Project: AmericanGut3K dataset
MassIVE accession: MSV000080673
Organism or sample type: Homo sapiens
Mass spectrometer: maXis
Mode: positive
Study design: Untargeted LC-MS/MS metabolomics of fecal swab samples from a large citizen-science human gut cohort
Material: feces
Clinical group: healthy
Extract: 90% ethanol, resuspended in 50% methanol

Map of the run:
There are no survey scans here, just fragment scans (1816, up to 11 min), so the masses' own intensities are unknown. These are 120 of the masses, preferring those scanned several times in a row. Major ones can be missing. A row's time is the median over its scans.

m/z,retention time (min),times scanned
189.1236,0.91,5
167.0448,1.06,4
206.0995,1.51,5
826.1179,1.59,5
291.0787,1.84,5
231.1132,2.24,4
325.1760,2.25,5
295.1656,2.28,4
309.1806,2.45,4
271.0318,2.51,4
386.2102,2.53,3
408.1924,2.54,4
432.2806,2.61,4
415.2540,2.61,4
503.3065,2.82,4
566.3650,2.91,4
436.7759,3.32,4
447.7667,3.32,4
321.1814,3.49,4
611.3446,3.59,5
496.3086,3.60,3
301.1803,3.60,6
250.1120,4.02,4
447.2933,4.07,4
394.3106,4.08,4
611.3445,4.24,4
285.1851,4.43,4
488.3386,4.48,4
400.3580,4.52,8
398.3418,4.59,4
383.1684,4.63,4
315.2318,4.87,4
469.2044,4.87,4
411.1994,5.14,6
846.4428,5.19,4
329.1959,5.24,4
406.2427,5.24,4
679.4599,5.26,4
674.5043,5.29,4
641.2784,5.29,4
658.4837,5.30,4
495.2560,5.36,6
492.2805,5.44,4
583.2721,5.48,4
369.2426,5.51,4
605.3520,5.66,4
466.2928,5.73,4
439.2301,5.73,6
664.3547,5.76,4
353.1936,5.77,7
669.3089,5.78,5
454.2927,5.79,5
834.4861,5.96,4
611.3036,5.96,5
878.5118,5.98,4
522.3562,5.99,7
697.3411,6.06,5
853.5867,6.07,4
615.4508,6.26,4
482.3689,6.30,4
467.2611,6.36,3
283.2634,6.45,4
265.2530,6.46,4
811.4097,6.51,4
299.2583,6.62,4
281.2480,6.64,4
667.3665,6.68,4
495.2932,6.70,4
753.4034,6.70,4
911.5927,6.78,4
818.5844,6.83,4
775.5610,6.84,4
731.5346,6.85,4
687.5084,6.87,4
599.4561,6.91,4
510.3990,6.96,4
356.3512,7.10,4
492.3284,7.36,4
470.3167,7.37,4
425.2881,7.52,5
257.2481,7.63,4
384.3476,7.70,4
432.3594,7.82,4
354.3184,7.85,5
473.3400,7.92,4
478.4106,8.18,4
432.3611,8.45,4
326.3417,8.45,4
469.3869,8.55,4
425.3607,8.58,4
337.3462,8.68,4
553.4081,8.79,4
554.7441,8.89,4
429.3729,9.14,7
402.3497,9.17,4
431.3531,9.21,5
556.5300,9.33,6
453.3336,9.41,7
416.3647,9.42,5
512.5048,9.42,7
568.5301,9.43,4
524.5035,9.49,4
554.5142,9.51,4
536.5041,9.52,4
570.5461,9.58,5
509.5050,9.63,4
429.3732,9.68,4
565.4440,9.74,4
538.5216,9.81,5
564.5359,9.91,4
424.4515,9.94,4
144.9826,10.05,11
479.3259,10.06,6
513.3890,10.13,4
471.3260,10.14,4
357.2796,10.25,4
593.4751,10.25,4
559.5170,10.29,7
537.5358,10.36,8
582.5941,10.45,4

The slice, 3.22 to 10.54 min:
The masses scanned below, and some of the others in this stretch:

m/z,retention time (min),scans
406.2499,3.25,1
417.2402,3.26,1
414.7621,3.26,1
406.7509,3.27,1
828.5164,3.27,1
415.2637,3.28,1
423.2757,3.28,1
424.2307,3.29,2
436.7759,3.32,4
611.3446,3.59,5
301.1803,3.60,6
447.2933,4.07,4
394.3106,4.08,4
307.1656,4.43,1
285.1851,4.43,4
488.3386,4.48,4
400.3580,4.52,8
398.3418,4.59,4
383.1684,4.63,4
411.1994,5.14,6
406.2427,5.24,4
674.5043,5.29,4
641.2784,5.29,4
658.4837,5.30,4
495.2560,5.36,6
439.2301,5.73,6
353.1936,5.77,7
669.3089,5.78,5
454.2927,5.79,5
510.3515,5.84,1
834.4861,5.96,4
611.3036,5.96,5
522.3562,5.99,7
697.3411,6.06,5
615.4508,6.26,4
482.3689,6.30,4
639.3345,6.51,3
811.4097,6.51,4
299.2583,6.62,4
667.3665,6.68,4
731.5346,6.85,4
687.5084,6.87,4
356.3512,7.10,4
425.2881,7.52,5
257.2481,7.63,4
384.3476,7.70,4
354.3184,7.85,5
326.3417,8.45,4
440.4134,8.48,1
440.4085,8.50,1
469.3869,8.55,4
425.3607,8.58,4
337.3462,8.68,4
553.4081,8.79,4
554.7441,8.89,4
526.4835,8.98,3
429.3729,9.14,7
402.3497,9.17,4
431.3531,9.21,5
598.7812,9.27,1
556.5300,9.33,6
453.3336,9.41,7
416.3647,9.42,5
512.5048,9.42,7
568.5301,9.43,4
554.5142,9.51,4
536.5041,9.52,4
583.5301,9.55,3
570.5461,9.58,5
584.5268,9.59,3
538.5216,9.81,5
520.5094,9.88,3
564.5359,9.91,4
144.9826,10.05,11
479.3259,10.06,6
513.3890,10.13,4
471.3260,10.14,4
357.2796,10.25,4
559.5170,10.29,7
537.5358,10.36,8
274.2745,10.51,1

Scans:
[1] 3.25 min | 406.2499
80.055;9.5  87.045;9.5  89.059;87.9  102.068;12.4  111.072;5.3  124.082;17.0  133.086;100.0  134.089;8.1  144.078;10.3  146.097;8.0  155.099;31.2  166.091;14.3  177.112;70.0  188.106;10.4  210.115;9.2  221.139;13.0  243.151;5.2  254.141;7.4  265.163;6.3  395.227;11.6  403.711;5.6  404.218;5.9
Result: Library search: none. Formula: undetermined. By mass alone: 133.086 C6H13O3+, 89.059 C4H9O2+, 87.045 C4H7O2+. Commonly read as 133.086 (polyethylene glycol unit), 89.059 (polyethylene glycol unit), though other structures fit.

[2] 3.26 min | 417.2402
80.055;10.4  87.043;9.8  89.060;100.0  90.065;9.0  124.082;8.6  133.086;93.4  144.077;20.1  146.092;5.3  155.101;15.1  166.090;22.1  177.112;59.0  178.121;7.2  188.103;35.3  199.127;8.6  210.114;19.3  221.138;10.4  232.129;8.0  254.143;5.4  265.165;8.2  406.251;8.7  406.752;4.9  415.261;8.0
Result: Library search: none. Formula: undetermined. By mass alone: 133.086 C6H13O3+, 89.060 C4H9O2+. Commonly read as 133.086 (polyethylene glycol unit), 89.060 (polyethylene glycol unit), though other structures fit.

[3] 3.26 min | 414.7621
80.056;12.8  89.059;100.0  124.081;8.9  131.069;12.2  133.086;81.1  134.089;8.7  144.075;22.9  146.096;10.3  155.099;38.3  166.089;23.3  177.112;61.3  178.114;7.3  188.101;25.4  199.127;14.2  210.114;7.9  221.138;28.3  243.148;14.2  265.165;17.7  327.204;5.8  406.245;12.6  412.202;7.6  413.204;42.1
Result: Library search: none. Formula: undetermined. By mass alone: 146.096 C10H12N+, 89.059 C4H9O2+. Commonly read as 89.059 (polyethylene glycol unit), though other structures fit.

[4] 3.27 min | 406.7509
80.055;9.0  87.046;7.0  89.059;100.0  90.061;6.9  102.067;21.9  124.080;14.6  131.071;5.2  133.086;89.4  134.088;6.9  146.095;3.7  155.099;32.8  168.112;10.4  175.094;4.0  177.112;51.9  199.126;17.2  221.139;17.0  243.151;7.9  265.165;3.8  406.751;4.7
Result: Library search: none. Formula: undetermined. By mass alone: 131.071 C6H11O3+, 89.059 C4H9O2+. Commonly read as 89.059 (polyethylene glycol unit), though other structures fit.

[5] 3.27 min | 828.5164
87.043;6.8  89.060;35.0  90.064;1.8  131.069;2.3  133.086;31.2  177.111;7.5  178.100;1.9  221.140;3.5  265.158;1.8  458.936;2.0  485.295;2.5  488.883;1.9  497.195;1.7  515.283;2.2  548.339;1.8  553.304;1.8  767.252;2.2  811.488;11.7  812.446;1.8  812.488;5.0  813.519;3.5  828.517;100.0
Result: [M+NH4]+ of C36H74O19; best candidate, uncertain: OCCOCCOCCOCCOCCOCCOCCOCCOCCOCCOCCOCCOCCOCCOCCOCCOCCOCCO.
Possible structures for C36H74O19 [M+NH4]+ (probability): 0.61 OCCOCCOCCOCCOCCOCCOCCOCCOCCOCCOCCOCCOCCOCCOCCOCCOCCOCCO | 0.39 none of these
Peak assignments: 828.517: precursor | 812.488: C35H74NO19+ (loss of CH4) | 811.488: C36H75O19+ (loss of NH3) | 265.158: C19H21O+ | 221.140: C13H19NO2+• | 177.111: C8H17O4+ | 133.086: C6H13O3+ | 89.060: C4H9O2+ | 87.043: C4H7O2+

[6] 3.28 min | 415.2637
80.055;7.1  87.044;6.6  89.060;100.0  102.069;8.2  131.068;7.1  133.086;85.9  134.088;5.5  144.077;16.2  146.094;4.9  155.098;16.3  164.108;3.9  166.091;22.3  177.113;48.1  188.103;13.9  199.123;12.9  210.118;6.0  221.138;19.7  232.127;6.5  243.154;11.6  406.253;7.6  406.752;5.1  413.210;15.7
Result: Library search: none. Formula: undetermined. By mass alone: 133.086 C6H13O3+, 89.060 C4H9O2+, 87.044 C4H7O2+. Commonly read as 133.086 (polyethylene glycol unit), 89.060 (polyethylene glycol unit), though other structures fit.

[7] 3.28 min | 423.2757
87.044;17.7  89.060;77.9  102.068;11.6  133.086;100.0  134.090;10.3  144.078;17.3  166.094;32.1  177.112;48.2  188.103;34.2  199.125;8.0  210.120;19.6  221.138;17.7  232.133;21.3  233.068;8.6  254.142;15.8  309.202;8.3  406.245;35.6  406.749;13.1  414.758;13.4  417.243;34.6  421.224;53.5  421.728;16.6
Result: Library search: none. Formula: undetermined. By mass alone: 89.060 C4H9O2+, 87.044 C4H7O2+. Commonly read as 89.060 (polyethylene glycol unit), though other structures fit.

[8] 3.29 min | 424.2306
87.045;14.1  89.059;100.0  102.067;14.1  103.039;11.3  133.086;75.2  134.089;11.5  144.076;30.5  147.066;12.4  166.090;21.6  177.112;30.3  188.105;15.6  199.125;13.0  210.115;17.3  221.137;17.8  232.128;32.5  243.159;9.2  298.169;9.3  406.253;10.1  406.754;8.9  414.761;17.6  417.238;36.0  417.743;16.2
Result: Likely magnesium adduct ion: MgC16H37N4O5Cl+.

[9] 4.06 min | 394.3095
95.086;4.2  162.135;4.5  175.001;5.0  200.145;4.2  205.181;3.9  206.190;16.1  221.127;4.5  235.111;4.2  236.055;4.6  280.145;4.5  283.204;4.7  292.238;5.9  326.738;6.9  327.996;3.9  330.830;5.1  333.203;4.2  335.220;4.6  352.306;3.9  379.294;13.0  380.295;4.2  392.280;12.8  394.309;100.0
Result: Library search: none. Formula: undetermined. By mass alone: 95.086 C7H11+.

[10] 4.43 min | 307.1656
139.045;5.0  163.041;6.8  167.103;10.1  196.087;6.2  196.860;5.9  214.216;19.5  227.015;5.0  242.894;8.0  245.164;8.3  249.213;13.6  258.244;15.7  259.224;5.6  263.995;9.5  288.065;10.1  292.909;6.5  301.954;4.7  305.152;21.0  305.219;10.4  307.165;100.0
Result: Best ion formula, uncertain: C19H24NaO2+. This ion alone may not settle the call.

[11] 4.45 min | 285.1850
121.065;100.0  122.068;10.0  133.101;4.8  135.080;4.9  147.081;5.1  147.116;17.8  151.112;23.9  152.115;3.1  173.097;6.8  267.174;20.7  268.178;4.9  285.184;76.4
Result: [M+H]+ of Androsta-1,4-Dien-3,17-Dione (C19H24O2); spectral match. CC12C=CC(=O)C=C1CCC1C2CCC2(C)C(=O)CCC12. Class: Lipids and lipid-like molecules / Steroids and steroid derivatives.
Peak assignments: 285.184: precursor | 267.174: C19H23O+ (loss of H2O) | 173.097: C12H13O+ | 151.112: C10H15O+ | 147.116: C11H15+ | 147.081: C10H11O+ | 135.080: C9H11O+ | 133.101: C10H13+ | 121.065: C8H9O+

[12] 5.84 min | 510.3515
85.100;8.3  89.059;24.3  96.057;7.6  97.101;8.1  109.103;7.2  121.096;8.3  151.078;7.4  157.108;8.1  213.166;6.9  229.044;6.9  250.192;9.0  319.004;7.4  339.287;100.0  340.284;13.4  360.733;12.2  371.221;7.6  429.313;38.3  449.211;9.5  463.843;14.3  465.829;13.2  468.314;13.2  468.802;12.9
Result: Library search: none. Formula: undetermined. By mass alone: 121.096 C4H13N2O2+, 97.101 C7H13+, 89.059 C4H9O2+, 85.100 C6H13+. Commonly read as 89.059 (polyethylene glycol unit), though other structures fit.

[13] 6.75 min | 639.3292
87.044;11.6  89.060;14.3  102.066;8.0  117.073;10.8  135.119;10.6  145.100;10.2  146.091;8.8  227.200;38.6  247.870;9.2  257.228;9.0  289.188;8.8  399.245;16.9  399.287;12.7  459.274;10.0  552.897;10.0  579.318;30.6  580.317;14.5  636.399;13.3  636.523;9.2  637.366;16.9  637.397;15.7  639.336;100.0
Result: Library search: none. Formula: undetermined. By mass alone: 145.100 C11H13+, 102.066 C3H8N3O+, 89.060 C4H9O2+, 87.044 C4H7O2+. Commonly read as 89.060 (polyethylene glycol unit), though other structures fit.

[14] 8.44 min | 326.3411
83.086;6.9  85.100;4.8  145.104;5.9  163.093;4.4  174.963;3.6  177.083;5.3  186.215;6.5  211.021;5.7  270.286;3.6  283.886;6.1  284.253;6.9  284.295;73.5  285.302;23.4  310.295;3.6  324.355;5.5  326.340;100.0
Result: Composition C21H44NO+; not identified further.
Possible structures for C21H43NO [M+H]+ (probability): 0.06 16-methyl-N-propan-2-ylheptadecanamide, CC(C)CCCCCCCCCCCCCCC(=O)NC(C)C | 0.05 N-propan-2-yloctadecanamide, CCCCCCCCCCCCCCCCCC(=O)NC(C)C | 0.89 none of these
Peak assignments: 326.340: precursor | 284.295: C18H38NO+ (loss of C3H6) | 83.086: C6H11+

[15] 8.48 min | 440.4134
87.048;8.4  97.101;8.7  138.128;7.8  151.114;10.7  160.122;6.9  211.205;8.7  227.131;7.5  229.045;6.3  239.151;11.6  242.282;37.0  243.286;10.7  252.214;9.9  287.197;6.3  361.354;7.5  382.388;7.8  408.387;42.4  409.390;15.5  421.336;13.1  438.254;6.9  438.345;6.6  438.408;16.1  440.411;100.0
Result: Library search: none. Formula: undetermined. Neutral losses: CH4O to 408.387. By mass alone: 138.128 C9H16N+, 97.101 C7H13+.

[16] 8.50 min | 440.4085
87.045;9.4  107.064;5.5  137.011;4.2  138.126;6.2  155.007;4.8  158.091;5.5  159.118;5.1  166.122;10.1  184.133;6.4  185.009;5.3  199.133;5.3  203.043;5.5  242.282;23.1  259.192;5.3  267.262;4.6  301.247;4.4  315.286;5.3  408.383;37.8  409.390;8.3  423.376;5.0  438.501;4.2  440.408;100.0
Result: Best ion formula, uncertain: C27H54NO3+. A better scan would help confirm this.

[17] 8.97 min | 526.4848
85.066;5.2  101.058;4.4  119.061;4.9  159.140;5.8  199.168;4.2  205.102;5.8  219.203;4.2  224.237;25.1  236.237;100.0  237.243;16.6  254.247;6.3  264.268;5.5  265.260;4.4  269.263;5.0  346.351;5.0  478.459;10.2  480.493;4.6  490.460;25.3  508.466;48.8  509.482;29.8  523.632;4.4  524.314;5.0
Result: Composition C32H64NO4+; not identified further.
Peak assignments: 490.460: C32H60NO2+ (loss of 2 H2O) | 478.459: C31H60NO2+ (loss of CH4O2) | 264.268: C18H34N+ | 254.247: C16H32NO+ | 236.237: C16H30N+ | 224.237: C15H30N+ | 199.168: C12H23O2+

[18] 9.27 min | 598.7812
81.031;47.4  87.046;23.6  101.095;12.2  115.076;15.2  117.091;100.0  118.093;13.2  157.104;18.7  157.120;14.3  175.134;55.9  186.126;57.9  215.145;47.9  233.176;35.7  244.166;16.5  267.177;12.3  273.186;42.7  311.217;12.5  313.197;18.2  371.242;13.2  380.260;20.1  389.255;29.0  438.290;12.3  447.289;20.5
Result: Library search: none. Formula: undetermined. By mass alone: 117.091 C6H13O2+.

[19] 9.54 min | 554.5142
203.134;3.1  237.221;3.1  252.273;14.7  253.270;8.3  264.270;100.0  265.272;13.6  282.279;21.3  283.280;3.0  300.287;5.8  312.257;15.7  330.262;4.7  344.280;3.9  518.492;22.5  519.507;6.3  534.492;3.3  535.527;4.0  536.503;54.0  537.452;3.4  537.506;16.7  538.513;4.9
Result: C34H68NO4+; most likely C34H67NO4 as [M+H]+. No structure assigned.
Peak assignments: 536.503: C34H66NO3+ (loss of H2O) | 518.492: C34H64NO2+ (loss of 2 H2O) | 330.262: C18H36NO4+ | 300.287: C18H38NO2+ | 282.279: C18H36NO+ | 264.270: C18H34N+

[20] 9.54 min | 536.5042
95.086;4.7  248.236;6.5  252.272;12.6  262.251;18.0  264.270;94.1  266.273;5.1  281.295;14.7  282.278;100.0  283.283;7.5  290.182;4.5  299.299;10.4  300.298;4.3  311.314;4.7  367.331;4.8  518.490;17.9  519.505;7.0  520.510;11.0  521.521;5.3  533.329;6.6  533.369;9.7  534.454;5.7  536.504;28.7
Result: Comes out with scan 19, and the two masses fit one molecule, C34H67NO4, as [M+H]+ there and [M+H-H2O]+ here. Going by this scan only: [M+H]+ of Cer 18:1;O2/16:1, C34H65NO3 (rule-based lipid annotation). Double-bond positions are not determined.
Peak assignments: 536.504: precursor | 518.490: C34H64NO2+ (loss of H2O) | 282.278: C18H36NO+ | 262.251: C18H32N+ | 248.236: C17H30N+

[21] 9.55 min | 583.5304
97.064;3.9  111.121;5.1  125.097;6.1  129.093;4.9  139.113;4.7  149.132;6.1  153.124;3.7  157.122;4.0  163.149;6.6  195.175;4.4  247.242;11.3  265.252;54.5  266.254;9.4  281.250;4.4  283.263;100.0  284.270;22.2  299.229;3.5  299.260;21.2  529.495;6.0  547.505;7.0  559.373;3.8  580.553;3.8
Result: C36H71O5+; most likely C36H70O5 as [M+H]+. No structure assigned. Likely class: Fatty Acyls.
Possible structures for C36H70O5 [M+H]+ (probability): 0.13 12-(12-hydroxyoctadecanoyloxy)octadecanoic acid, CCCCCCC(O)CCCCCCCCCCC(=O)OC(CCCCCC)CCCCCCCCCCC(=O)O | 0.06 12-(7-hydroxyoctadecanoyloxy)octadecanoic acid, CCCCCCCCCCCC(O)CCCCCC(=O)OC(CCCCCC)CCCCCCCCCCC(=O)O | 0.81 none of these
Peak assignments: 547.505: C36H67O3+ (loss of 2 H2O) | 529.495: C36H65O2+ (loss of 3 H2O) | 283.263: C18H35O2+ | 265.252: C18H33O+ | 247.242: C18H31+ | 195.175: C13H23O+ | 157.122: C9H17O2+ | 149.132: C11H17+

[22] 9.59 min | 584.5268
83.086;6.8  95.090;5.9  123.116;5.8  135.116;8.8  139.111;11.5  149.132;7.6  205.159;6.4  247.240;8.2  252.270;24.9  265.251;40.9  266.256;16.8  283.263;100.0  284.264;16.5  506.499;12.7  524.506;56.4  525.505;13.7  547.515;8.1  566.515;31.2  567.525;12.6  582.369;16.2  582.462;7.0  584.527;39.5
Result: Best ion formula, uncertain: C35H70NO5+.
Peak assignments: 584.527: precursor | 566.515: C35H68NO4+ (loss of H2O) | 524.506: C33H66NO3+ (loss of C2H4O2) | 283.263: C18H35O2+ | 265.251: C18H33O+ | 252.270: C17H34N+ | 247.240: C18H31+ | 205.159: C14H21O+ | 149.132: C11H17+ | 139.111: C9H15O+ | 135.116: C10H15+ | 123.116: C9H15+ | 83.086: C6H11+

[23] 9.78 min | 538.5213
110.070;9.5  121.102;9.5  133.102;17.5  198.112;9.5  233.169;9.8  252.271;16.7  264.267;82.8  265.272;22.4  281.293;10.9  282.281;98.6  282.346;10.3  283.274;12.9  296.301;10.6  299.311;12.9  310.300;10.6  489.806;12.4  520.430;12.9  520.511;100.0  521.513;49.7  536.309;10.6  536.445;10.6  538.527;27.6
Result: ceramide; Cer 18:1;O2/16:0; C34H67NO3; [M+H]+.
Peak assignments: 264.267: C18H34N+ | 133.102: C10H13+ | 121.102: C9H13+

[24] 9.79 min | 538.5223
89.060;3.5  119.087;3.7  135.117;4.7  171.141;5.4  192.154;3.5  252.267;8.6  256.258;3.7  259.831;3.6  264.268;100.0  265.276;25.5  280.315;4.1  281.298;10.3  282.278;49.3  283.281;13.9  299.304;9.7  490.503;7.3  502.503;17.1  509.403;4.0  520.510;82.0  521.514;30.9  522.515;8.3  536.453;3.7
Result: Fragments are those of a ceramide. Mass fits Cer 18:1;O2/16:0, C34H67NO3, as [M+H]+.
Peak assignments: 520.510: C34H66NO2+ (loss of H2O) | 282.278: C18H36NO+ | 264.268: C18H34N+ | 252.267: C17H34N+ | 135.117: C10H15+

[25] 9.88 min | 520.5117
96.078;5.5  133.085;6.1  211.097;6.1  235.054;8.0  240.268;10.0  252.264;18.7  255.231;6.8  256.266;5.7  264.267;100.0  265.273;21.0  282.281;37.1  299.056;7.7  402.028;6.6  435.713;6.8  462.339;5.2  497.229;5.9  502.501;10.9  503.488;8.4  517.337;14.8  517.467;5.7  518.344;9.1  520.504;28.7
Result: Appears at about the same time as scan 23, and together they fit one molecule, C34H67NO3, as [M+H]+ there and [M+H-H2O]+ here. That would make the ion C34H66NO2+.
Peak assignments: 520.504: precursor | 264.267: C18H34N+ | 255.231: C16H31O2+ | 240.268: C16H34N+

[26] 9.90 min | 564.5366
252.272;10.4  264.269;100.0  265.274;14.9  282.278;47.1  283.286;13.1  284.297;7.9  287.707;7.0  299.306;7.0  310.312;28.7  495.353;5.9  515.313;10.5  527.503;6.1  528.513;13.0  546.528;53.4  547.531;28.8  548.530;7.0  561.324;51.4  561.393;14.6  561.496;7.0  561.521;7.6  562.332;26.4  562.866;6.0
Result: The fragments point to ceramide: Cer 18:1;O2/18:1, C36H69NO3, [M+H]+.
Peak assignments: 528.513: C36H66NO+ (loss of 2 H2O) | 310.312: C20H40NO+ | 282.278: C18H36NO+ | 264.269: C18H34N+

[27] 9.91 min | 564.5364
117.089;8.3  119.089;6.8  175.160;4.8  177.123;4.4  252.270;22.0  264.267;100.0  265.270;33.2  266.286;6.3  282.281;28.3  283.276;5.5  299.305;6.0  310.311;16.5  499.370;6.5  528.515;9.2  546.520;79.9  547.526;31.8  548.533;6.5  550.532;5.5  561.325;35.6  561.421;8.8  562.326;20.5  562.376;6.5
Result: Cer 18:1;O2/18:1, C36H69NO3, [M+H]+; ceramide by its class-specific fragments.
Peak assignments: 546.520: C36H68NO2+ (loss of H2O) | 528.515: C36H66NO+ (loss of 2 H2O) | 310.311: C20H40NO+ | 264.267: C18H34N+

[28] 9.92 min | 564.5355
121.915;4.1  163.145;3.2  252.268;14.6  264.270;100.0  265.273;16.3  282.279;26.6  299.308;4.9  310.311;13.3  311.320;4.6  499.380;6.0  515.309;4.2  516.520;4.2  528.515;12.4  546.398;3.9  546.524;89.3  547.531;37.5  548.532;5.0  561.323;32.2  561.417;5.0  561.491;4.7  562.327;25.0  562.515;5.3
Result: Cer 18:1;O2/18:1, C36H69NO3, [M+H]+; ceramide by its class-specific fragments. Double-bond positions are not determined.
Peak assignments: 546.524: C36H68NO2+ (loss of H2O) | 528.515: C36H66NO+ (loss of 2 H2O) | 310.311: C20H40NO+ | 282.279: C18H36NO+ | 264.270: C18H34N+ | 252.268: C17H34N+

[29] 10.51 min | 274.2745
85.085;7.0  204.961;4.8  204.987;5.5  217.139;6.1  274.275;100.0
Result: Best ion formula, uncertain: C16H36NO2+.

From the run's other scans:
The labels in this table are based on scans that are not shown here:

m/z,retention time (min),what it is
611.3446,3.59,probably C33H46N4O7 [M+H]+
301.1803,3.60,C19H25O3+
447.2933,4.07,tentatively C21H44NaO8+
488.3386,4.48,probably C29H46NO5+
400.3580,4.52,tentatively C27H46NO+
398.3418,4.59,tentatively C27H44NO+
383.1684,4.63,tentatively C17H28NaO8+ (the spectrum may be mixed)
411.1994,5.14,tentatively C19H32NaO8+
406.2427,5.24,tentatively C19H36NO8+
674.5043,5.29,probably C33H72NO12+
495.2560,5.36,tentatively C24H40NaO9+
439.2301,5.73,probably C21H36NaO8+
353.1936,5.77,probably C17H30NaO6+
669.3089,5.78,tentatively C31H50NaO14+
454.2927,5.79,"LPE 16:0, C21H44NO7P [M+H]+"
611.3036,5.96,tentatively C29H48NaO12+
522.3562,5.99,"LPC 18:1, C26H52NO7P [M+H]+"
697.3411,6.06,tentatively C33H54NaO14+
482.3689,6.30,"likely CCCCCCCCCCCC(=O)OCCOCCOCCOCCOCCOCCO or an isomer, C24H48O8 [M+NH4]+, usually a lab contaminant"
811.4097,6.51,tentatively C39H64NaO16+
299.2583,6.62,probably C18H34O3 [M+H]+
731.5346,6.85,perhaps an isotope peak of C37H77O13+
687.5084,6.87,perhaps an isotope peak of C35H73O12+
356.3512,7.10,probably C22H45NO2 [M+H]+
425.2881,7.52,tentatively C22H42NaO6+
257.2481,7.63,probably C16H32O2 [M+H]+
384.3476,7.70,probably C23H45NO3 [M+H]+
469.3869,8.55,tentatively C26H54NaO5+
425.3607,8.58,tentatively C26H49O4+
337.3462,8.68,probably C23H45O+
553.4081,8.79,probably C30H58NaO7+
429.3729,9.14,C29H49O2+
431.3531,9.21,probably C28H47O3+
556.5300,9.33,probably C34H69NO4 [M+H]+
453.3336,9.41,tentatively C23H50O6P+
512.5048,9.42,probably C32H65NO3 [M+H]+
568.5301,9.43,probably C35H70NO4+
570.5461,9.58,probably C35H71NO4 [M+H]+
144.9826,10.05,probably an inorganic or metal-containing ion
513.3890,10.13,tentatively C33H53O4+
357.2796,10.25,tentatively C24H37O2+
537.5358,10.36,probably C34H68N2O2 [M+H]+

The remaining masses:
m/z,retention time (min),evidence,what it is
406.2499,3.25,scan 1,unassigned
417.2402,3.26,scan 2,unassigned
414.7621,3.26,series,"probably a PEG-type polymer or detergent, one of a series 44.026 Da apart in neutral mass"
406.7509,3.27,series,"probably a PEG-type polymer or detergent, one of a series 44.026 Da apart in neutral mass"
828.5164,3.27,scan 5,"tentatively OCCOCCOCCOCCOCCOCCOCCOCCOCCOCCOCCOCCOCCOCCOCCOCCOCCOCCO, C36H74O19 [M+NH4]+, usually a lab contaminant"
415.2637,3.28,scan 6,unassigned
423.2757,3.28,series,"probably a PEG-type polymer or detergent, one of a series 44.026 Da apart in neutral mass"
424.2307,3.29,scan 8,probably a magnesium adduct ion
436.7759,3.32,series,"probably a PEG-type polymer or detergent, one of a series 44.026 Da apart in neutral mass"
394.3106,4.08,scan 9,unassigned
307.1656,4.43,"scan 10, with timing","probably [M+Na]+ of the molecule that gives 285.1851 (putatively Androsta-1,4-Dien-3,17-Dione)"
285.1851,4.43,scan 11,"putatively Androsta-1,4-Dien-3,17-Dione, C19H24O2 [M+H]+"
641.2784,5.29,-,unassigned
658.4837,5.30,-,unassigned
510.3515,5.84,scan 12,unassigned
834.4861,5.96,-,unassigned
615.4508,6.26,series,"probably a PEG-type polymer or detergent, one of a series 44.026 Da apart in neutral mass"
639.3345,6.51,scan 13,unassigned
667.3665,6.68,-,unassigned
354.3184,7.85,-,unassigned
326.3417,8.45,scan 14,C21H44NO+
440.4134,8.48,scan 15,unassigned
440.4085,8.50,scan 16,tentatively C27H54NO3+
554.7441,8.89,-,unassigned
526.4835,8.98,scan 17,C32H64NO4+
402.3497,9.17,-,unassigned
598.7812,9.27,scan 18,unassigned
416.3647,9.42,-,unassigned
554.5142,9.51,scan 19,probably C34H67NO4 [M+H]+
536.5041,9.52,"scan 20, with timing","Cer 18:1;O2/16:1, C34H65NO3 [M+H]+, though it may just be [M+H-H2O]+ of the molecule that gives 554.5142 (C34H67NO4)"
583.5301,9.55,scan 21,probably C36H70O5 [M+H]+
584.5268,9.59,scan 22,tentatively C35H70NO5+
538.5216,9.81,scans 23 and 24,"Cer 18:1;O2/16:0, C34H67NO3 [M+H]+"
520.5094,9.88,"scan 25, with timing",probably [M+H-H2O]+ of the molecule that gives 538.5216 (Cer 18:1;O2/16:0)
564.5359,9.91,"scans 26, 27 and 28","Cer 18:1;O2/18:1, C36H69NO3 [M+H]+"
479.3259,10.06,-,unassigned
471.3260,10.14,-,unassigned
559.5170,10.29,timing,probably [M+Na]+ of the molecule that gives 537.5358 (C34H68N2O2)
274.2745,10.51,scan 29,tentatively C16H36NO2+

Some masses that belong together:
- At 4.43 min, 2 masses probably come from one molecule, putatively Androsta-1,4-Dien-3,17-Dione (C19H24O2): 285.1851 [M+H]+ and 307.1656 [M+Na]+.
- At 9.81 min, 2 masses probably come from one molecule, Cer 18:1;O2/16:0 (C34H67NO3): 538.5216 [M+H]+ and 520.5094 [M+H-H2O]+.
- At 10.36 min, 2 masses probably come from one molecule, C34H68N2O2: 537.5358 [M+H]+ and 559.5170 [M+Na]+.